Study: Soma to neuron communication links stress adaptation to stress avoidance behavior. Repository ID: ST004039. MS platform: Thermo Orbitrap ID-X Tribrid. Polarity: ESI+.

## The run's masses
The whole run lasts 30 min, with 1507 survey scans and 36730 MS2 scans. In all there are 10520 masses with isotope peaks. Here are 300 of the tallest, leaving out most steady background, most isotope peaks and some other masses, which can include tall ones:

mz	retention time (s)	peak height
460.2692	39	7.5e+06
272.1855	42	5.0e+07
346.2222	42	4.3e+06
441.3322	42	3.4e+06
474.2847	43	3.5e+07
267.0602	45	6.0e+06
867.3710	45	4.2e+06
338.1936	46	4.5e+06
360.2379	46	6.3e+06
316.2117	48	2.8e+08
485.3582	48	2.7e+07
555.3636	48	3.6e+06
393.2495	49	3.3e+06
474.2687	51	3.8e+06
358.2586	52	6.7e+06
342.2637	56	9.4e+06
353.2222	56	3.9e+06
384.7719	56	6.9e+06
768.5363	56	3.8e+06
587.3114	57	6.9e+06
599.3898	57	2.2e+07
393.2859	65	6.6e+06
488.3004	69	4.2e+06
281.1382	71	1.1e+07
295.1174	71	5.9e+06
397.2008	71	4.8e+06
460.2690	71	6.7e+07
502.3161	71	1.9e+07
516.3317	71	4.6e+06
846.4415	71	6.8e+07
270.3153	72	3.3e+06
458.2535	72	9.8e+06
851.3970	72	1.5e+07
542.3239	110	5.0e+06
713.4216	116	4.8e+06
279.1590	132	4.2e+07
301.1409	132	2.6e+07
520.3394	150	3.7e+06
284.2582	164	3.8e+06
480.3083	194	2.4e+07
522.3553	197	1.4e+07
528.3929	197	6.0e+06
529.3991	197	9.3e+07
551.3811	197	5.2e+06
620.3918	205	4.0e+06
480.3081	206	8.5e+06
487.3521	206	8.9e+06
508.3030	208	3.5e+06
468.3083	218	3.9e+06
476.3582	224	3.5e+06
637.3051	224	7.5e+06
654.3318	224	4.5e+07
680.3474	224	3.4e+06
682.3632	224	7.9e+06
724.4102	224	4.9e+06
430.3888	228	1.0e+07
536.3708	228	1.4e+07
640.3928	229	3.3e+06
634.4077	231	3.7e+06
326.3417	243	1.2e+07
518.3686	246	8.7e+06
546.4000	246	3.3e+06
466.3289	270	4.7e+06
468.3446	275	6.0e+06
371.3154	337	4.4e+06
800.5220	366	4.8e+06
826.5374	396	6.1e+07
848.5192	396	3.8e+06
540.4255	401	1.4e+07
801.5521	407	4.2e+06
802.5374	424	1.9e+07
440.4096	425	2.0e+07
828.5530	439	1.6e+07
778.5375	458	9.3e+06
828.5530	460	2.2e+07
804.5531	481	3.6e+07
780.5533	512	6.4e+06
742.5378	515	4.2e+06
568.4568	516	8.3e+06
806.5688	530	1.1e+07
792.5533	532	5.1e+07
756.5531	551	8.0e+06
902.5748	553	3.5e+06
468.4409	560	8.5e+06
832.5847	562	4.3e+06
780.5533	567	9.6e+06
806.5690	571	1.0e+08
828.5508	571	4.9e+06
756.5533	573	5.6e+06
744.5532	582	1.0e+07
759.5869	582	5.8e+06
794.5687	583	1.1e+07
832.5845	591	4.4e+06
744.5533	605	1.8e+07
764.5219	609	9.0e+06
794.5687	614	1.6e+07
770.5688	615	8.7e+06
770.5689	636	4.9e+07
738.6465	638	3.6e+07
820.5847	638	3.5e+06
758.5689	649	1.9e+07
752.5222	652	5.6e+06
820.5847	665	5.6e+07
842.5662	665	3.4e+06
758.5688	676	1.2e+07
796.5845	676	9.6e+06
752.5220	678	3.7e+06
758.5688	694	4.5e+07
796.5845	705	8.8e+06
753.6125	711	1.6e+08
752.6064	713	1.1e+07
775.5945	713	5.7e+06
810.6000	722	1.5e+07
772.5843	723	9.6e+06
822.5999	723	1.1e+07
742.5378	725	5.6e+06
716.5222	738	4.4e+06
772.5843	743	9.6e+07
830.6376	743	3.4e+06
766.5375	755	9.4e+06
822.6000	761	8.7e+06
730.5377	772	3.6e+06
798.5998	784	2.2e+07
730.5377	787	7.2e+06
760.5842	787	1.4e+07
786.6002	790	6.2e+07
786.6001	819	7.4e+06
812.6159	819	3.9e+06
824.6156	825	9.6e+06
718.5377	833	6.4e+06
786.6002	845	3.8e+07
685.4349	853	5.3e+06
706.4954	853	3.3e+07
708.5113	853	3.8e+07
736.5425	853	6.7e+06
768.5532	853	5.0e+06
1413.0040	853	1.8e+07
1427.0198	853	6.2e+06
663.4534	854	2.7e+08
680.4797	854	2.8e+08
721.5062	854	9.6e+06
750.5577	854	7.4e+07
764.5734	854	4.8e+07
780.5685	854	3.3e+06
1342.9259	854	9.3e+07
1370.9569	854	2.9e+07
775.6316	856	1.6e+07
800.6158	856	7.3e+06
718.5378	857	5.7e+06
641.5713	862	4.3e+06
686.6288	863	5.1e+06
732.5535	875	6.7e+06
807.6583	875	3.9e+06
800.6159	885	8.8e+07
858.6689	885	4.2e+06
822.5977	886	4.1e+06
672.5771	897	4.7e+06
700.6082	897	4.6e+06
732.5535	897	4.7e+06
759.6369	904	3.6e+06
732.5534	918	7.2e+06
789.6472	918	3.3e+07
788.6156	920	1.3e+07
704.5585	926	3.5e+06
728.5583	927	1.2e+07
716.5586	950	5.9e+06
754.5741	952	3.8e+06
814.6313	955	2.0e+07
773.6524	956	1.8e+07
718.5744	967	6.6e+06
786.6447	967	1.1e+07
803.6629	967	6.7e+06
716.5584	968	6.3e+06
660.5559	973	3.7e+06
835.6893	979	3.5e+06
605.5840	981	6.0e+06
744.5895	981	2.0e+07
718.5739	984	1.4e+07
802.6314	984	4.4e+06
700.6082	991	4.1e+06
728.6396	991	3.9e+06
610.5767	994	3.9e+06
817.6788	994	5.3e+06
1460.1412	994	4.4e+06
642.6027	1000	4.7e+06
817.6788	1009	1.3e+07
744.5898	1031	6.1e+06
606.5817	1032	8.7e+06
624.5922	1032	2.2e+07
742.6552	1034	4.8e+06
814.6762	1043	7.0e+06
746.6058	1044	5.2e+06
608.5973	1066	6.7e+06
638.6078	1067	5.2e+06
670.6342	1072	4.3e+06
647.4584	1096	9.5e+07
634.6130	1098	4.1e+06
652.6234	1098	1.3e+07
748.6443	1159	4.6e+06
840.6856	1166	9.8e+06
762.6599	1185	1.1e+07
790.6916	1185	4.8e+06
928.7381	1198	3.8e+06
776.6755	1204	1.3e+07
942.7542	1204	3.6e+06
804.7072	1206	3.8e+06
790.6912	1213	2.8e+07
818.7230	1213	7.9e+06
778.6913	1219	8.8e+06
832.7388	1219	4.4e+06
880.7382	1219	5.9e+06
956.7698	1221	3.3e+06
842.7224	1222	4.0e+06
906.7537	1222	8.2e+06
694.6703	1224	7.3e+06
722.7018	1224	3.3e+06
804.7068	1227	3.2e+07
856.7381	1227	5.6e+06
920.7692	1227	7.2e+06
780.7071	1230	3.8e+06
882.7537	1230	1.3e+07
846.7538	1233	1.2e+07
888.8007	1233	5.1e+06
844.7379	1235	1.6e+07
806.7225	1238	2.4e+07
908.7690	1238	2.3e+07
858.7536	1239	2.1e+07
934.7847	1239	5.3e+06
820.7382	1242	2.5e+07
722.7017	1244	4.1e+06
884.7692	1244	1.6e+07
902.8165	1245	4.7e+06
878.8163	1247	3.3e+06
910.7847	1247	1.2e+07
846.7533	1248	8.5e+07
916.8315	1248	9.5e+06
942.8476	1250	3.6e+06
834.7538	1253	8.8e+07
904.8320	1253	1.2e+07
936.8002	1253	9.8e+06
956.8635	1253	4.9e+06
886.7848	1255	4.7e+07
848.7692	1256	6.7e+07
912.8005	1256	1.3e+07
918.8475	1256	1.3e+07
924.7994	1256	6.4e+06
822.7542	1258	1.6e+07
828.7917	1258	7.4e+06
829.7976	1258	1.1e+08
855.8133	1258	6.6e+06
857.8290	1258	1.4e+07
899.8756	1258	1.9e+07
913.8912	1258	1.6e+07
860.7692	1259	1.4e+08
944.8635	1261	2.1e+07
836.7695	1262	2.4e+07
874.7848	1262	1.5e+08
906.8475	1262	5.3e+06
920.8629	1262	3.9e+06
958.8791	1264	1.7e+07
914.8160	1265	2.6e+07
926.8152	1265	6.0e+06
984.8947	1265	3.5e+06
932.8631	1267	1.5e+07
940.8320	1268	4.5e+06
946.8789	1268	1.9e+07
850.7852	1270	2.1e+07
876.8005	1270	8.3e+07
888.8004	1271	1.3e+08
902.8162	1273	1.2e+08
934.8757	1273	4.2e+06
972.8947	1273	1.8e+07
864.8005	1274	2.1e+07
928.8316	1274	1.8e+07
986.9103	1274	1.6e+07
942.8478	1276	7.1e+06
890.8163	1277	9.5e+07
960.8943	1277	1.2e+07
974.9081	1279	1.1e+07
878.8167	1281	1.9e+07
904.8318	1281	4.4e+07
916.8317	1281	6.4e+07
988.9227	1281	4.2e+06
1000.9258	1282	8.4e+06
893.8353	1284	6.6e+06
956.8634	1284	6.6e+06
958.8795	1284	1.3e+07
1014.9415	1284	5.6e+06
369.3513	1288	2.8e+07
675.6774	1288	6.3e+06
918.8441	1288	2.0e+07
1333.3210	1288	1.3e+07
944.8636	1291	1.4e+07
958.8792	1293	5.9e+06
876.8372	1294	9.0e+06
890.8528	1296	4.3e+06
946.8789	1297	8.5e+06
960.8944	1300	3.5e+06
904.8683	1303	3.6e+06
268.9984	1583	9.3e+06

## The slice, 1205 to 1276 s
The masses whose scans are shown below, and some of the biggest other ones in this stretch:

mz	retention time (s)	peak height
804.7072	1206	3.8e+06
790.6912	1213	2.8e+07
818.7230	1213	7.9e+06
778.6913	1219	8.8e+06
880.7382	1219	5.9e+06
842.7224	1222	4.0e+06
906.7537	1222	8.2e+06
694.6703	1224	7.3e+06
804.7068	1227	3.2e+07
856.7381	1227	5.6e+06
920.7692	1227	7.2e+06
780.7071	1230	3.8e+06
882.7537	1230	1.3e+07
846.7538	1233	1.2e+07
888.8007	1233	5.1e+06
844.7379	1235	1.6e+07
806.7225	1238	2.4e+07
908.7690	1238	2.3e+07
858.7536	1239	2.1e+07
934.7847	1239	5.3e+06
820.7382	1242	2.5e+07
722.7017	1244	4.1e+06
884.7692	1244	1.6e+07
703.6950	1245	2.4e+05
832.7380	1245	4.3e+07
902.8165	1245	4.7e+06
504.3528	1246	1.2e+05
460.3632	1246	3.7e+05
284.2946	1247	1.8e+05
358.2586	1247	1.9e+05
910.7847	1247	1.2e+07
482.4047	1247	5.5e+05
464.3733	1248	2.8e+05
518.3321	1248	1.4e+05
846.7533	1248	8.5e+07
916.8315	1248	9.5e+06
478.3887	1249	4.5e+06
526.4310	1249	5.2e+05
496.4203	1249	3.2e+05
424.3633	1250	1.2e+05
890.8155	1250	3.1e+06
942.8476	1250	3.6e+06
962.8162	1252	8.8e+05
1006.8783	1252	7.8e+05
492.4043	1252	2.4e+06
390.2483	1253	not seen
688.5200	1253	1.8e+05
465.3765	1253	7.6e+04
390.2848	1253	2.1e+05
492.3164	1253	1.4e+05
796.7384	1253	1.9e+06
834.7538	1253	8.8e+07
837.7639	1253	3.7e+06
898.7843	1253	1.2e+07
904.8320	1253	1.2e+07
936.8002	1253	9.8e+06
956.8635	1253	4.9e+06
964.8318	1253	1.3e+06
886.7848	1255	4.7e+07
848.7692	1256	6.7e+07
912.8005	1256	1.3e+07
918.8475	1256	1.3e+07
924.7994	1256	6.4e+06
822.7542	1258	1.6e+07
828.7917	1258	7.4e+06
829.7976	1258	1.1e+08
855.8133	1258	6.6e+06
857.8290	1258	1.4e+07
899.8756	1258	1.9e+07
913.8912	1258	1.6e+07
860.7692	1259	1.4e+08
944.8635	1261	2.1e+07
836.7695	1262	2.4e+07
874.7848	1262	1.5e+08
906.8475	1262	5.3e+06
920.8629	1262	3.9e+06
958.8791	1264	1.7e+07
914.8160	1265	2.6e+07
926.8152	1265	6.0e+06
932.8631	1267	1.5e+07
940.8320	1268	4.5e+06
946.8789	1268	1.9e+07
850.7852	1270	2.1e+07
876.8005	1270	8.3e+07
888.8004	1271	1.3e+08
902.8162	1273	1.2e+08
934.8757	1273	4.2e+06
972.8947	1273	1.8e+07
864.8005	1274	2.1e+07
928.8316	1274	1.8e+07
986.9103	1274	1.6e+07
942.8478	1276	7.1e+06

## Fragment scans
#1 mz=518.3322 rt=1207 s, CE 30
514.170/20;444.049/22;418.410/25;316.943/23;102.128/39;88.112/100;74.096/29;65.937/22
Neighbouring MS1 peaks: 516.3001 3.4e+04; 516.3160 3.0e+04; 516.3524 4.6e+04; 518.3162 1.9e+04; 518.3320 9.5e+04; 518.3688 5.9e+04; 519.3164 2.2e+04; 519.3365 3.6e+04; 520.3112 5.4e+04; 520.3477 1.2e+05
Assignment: Fragments with one fitting formula: 102.128 C6H16N+, 88.112 C5H14N+, 74.096 C4H12N+. Ranked ion formulas (unconfirmed): C26H48NO9+ 0.62. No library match.

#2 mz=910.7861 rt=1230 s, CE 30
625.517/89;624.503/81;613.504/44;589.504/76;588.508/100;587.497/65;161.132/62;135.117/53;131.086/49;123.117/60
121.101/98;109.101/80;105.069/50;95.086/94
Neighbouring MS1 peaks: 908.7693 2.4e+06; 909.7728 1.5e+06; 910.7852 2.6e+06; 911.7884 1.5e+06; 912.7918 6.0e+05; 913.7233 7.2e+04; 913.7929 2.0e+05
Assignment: Fragment formulas: 121.101 C9H13+, 95.086 C7H11+. The ion is C58H104NO6+.

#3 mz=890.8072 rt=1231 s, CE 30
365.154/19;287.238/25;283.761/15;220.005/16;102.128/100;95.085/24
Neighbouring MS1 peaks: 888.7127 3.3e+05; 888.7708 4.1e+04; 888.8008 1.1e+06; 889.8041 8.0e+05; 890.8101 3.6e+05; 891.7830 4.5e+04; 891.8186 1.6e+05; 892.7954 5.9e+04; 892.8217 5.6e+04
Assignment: Best ion formula, uncertain: C56H106NO6+. What was isolated is the M+2 isotope of that ion.

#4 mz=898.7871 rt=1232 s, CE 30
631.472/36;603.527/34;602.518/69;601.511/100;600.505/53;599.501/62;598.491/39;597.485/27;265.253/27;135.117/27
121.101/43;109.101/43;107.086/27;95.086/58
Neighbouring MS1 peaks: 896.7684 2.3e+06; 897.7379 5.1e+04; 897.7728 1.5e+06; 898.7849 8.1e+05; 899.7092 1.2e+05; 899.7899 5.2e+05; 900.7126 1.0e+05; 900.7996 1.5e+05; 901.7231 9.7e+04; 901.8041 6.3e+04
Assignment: Fragments: 599.501 C39H67O4+, 95.086 C7H11+. The ion is C57H104NO6+. Class: Glycerolipids.

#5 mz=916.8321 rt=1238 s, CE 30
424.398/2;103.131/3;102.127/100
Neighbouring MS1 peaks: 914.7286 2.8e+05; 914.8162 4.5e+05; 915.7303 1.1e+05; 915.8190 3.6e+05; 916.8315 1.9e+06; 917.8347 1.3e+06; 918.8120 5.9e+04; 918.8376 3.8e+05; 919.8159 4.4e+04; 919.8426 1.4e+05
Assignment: Best ion formula, uncertain: C58H110NO6+.

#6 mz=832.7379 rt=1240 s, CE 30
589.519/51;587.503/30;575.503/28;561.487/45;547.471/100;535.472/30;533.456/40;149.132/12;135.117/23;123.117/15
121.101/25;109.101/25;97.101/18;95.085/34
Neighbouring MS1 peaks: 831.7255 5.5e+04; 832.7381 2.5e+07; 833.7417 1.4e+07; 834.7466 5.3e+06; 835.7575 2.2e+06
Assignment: Lipid: TG 49:3 (C52H94O6, [M+NH4]+).

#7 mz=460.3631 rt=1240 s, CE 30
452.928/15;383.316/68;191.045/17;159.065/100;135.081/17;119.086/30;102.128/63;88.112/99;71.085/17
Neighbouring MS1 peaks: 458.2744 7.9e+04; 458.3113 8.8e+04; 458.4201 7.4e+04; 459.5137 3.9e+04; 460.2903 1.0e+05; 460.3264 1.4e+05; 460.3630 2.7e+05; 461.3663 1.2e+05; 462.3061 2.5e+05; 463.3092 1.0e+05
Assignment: Peaks explained: 383.316 C23H43O4+, 159.065 C7H11O4+, 135.081 C9H11O+, 119.086 C9H11+, 71.085 C5H11+. The ion is C25H50NO6+.

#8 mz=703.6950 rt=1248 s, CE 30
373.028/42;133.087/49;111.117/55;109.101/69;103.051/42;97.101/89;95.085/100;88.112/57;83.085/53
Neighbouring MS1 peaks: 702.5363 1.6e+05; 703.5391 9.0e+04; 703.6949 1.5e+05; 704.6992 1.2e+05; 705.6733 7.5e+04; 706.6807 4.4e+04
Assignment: Best ion formula, uncertain: C47H91O3+. Another ion of the same compound would help confirm this.

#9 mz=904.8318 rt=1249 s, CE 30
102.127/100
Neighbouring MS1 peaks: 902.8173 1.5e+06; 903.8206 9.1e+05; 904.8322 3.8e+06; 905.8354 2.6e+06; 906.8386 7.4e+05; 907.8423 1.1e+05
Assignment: The ion is C57H110NO6+.

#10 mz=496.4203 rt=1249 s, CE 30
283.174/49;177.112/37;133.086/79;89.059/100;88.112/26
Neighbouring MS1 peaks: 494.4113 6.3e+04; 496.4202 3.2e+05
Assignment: The ion is C26H58NO7+.

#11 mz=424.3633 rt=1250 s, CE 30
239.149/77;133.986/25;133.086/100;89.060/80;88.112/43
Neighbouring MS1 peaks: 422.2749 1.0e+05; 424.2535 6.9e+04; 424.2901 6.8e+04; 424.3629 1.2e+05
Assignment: The ion is C22H50NO6+. Class: Organooxygen compounds.

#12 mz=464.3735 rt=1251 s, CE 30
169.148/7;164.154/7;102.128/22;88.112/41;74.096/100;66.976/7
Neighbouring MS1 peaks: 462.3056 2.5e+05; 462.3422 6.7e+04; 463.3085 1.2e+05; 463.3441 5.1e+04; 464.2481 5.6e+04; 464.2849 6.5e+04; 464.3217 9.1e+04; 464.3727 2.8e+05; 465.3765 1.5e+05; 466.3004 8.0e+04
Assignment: The ion is C28H50NO4+.

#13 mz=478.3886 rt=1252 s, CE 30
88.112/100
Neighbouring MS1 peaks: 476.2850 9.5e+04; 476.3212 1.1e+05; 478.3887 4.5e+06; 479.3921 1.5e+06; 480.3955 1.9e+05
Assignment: The ion is C29H52NO4+.

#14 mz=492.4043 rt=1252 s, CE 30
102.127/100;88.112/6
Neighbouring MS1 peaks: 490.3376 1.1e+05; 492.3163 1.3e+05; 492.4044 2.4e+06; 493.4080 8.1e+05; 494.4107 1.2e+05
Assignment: Assigned product ions: 102.127 C6H16N+, 88.112 C5H14N+. Best ion formula, uncertain: C30H54NO4+.

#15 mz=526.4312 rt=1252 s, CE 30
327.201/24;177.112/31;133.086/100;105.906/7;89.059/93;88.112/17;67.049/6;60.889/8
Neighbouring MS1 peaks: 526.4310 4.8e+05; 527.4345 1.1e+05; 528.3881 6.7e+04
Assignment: Likely formula C27H56O8 ([M+NH4]+, ion C27H60NO8+).
Structure candidates for C27H56O8 [M+NH4]+, most likely first: CCCCCCCCCCCCCOCCOCCOCCOCCOCCOCCOCCO: 19%; CCCCCCCCCCCC(C)OCCOCCOCCOCCOCCOCCOCCO (in silico): 10%; something else: 71%

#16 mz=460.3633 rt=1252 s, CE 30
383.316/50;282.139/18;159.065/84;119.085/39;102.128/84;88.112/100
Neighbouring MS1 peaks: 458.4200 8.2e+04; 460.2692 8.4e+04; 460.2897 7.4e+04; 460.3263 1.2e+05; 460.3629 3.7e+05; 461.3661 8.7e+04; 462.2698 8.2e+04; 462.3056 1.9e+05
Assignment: The ion is C25H50NO6+.

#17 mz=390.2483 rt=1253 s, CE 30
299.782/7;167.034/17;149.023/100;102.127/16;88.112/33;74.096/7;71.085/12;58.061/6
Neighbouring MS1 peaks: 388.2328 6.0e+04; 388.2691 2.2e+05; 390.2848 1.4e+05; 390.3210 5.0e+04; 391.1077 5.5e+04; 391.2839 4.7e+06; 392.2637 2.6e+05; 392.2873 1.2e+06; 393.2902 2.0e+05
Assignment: Fragments with one fitting formula: 102.127 C6H16N+, 88.112 C5H14N+, 74.096 C4H12N+, 71.085 C5H11+. Formula: undetermined. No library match.

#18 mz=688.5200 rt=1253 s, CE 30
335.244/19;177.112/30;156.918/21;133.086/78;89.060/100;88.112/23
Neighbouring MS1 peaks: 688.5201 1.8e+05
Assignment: Best ion formula, uncertain: C34H74NO12+. Class: Organooxygen compounds.

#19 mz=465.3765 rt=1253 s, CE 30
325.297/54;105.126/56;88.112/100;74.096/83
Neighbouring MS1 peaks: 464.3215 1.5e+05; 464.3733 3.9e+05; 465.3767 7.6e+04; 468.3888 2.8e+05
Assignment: The ion is C28H50NO4+. What was isolated is the M+1 isotope of that ion.

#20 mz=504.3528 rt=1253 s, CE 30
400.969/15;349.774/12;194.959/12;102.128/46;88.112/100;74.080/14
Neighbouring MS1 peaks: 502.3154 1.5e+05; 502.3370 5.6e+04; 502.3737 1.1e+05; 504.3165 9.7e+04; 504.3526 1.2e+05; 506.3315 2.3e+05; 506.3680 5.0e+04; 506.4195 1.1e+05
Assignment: Fragments with one fitting formula: 102.128 C6H16N+, 88.112 C5H14N+. Ranked ion formulas (unconfirmed): C26H50NO8+ 0.25. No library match.

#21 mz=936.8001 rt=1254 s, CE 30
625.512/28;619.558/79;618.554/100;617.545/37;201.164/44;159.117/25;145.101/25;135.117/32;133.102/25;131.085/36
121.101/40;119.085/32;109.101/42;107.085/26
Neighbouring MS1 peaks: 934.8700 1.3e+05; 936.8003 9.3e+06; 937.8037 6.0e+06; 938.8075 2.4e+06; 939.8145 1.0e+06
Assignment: Peaks explained: 201.164 C15H21+, 135.117 C10H15+, 131.085 C10H11+, 121.101 C9H13+, 119.085 C9H11+, 109.101 C8H13+. The ion is C60H106NO6+. Class: Glycerolipids.

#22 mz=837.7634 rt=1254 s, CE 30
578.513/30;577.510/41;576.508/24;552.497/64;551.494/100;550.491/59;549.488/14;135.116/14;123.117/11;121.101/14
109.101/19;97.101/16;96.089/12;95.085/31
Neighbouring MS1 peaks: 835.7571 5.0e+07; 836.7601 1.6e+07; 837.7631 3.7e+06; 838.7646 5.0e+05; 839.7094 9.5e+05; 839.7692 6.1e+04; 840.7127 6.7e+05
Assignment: The ion is C51H101N2O6+. Another ion of the same compound would help confirm this.

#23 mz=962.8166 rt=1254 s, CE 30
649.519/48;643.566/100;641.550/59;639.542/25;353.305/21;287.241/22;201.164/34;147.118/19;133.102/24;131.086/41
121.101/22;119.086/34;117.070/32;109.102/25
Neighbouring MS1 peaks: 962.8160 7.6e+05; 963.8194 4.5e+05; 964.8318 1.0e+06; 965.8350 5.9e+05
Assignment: The ion is C62H108NO6+.

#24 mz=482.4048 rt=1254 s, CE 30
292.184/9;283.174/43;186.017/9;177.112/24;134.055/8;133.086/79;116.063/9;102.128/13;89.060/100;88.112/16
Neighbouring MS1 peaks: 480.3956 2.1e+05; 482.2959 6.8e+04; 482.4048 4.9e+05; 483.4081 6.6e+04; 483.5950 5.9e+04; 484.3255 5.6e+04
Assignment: Likely formula C25H52O7 ([M+NH4]+, ion C25H56NO7+). Class: Organooxygen compounds.
Structure candidates for C25H52O7 [M+NH4]+, most likely first: CCCCCCCCCCCCCOCCOCCOCCOCCOCCOCCO: 28%; CCCCCCCCCCCC(C)OCCOCCOCCOCCOCCOCCO (in silico): 6%; something else: 66%

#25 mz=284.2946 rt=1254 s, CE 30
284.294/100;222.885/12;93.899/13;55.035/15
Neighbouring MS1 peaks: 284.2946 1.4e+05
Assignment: Best ion formula, uncertain: C18H38NO+.

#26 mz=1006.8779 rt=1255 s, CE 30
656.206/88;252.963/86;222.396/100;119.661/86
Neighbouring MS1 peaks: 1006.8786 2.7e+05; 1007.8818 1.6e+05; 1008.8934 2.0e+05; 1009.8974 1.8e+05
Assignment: Best ion formula, uncertain: C65H116NO6+. A better scan would help confirm this. Much of the strong signal is not assigned to this ion.

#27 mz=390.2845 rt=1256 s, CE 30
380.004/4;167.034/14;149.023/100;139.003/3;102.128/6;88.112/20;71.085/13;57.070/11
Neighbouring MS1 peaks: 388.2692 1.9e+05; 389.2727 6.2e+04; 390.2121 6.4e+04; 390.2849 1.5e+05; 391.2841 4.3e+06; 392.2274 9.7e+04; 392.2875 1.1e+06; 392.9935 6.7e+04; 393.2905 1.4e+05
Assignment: Fragments with one fitting formula: 102.128 C6H16N+, 88.112 C5H14N+, 71.085 C5H11+, 57.070 C4H9+. Formula: undetermined. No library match.

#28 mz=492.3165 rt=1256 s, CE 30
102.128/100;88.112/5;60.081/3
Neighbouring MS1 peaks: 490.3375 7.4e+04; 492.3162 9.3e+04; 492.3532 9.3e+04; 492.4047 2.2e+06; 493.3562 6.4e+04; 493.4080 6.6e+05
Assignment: Fragments with one fitting formula: 102.128 C6H16N+. Ranked ion formulas (unconfirmed): C24H46NO9+ 0.79. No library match. The spectrum may be mixed.

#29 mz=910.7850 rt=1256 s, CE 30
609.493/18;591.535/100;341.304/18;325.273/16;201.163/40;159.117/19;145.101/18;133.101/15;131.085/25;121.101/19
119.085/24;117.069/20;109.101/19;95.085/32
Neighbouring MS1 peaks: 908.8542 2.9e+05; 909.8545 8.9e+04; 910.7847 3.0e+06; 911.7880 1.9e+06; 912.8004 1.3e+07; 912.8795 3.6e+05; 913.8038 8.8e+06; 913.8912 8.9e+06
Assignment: Likely formula C58H100O6 ([M+NH4]+, ion C58H104NO6+).

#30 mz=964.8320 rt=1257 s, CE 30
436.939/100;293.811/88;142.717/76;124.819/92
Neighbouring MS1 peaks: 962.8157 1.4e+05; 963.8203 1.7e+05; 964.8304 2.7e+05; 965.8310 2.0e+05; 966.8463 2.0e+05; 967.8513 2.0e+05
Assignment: The ion is C62H110NO6+. A better scan would help confirm this. Much of the strong signal is not assigned to this ion.

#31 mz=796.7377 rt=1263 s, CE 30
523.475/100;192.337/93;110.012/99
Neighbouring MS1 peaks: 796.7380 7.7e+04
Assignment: Best ion formula, uncertain: C49H98NO6+. A better scan would help confirm this. Much of the strong signal is not assigned to this ion.

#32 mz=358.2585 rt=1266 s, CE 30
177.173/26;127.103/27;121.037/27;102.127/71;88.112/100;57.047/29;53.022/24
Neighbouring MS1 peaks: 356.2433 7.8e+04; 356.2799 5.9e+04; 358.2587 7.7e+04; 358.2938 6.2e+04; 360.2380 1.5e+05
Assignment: Fragments with one fitting formula: 102.127 C6H16N+, 88.112 C5H14N+. Ranked ion formulas (unconfirmed): C19H36NO5+ 0.22. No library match.

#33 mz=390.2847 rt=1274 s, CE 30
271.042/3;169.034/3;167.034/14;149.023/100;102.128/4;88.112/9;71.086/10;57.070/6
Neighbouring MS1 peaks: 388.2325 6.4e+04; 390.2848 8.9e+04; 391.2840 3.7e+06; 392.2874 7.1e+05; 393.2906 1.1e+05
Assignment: Fragments with one fitting formula: 88.112 C5H14N+, 71.086 C5H11+, 57.070 C4H9+. Formula: undetermined. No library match.

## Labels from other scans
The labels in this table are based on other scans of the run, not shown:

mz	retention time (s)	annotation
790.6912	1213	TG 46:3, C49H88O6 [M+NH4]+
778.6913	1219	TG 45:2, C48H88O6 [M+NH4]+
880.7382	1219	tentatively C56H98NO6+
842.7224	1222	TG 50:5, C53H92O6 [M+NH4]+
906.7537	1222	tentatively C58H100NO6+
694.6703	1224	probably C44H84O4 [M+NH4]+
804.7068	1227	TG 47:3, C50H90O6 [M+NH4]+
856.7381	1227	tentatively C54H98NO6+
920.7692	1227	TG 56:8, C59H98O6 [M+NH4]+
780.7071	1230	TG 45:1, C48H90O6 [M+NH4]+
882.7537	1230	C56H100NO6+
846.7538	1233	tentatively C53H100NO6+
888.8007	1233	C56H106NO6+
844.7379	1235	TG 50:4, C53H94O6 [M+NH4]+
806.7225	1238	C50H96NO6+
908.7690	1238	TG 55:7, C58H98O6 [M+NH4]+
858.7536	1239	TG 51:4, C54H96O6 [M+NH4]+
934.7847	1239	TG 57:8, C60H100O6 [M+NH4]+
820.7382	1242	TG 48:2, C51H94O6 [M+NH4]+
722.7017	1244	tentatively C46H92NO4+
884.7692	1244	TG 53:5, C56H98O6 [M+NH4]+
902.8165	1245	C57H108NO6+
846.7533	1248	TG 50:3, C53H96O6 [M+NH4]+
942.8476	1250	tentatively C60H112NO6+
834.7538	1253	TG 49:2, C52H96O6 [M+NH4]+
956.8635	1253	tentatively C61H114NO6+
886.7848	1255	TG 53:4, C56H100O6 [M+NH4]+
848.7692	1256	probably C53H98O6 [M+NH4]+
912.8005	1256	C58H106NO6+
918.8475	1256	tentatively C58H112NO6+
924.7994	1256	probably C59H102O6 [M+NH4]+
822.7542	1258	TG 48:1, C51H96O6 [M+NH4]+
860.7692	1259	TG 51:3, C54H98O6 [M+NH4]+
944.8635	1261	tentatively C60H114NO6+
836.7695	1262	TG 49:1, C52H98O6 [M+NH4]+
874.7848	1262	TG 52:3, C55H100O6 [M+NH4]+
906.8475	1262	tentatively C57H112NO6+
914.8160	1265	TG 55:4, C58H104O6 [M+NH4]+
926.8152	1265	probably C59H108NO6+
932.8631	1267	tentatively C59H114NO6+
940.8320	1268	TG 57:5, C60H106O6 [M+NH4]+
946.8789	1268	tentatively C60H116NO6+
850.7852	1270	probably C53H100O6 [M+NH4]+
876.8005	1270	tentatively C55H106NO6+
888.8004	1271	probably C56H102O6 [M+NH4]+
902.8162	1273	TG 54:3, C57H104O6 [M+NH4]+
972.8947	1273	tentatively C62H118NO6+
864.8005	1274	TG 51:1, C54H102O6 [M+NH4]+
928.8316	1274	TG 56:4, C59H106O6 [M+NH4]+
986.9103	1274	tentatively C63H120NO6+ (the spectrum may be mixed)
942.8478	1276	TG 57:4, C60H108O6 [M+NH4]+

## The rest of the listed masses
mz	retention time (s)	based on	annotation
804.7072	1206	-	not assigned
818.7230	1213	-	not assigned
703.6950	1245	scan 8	tentatively C47H91O3+
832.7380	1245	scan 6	TG 49:3, C52H94O6 [M+NH4]+
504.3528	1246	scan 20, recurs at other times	not assigned (perhaps background, or a peak's tail)
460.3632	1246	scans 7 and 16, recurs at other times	C25H50NO6+ (perhaps background, or a peak's tail)
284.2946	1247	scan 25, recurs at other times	tentatively C18H38NO+ (perhaps background, or a peak's tail)
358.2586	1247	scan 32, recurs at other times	not assigned (perhaps background, or a peak's tail)
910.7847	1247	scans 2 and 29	probably C58H100O6 [M+NH4]+
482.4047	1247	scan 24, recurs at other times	probably C25H52O7 [M+NH4]+ (perhaps background, or a peak's tail)
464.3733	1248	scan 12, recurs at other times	C28H50NO4+ (perhaps background, or a peak's tail)
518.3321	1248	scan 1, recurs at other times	not assigned (perhaps background, or a peak's tail)
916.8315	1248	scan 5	tentatively C58H110NO6+
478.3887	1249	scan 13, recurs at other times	C29H52NO4+ (perhaps background, or a peak's tail)
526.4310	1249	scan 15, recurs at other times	probably C27H56O8 [M+NH4]+ (perhaps background, or a peak's tail)
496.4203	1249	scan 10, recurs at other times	C26H58NO7+ (perhaps background, or a peak's tail)
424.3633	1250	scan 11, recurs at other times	C22H50NO6+ (perhaps background, or a peak's tail)
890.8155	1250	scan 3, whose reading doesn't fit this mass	not assigned
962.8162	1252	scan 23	C62H108NO6+
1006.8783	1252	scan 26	tentatively C65H116NO6+ (the spectrum may be mixed)
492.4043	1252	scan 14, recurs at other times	tentatively C30H54NO4+ (perhaps background, or a peak's tail)
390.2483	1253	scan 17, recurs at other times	not assigned (perhaps background, or a peak's tail)
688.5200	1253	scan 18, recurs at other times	tentatively C34H74NO12+ (perhaps background, or a peak's tail)
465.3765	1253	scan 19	perhaps an isotope peak of C28H50NO4+
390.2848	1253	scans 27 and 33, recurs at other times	not assigned (perhaps background, or a peak's tail)
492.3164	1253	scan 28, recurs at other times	not assigned (perhaps background, or a peak's tail)
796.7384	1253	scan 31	tentatively C49H98NO6+ (the spectrum may be mixed)
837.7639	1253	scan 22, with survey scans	probably an isotope peak of 834.7538, and not the ion that its scan alone suggests
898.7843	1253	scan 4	C57H104NO6+
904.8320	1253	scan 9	C57H110NO6+
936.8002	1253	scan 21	C60H106NO6+
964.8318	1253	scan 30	probably C62H110NO6+ (the spectrum may be mixed)
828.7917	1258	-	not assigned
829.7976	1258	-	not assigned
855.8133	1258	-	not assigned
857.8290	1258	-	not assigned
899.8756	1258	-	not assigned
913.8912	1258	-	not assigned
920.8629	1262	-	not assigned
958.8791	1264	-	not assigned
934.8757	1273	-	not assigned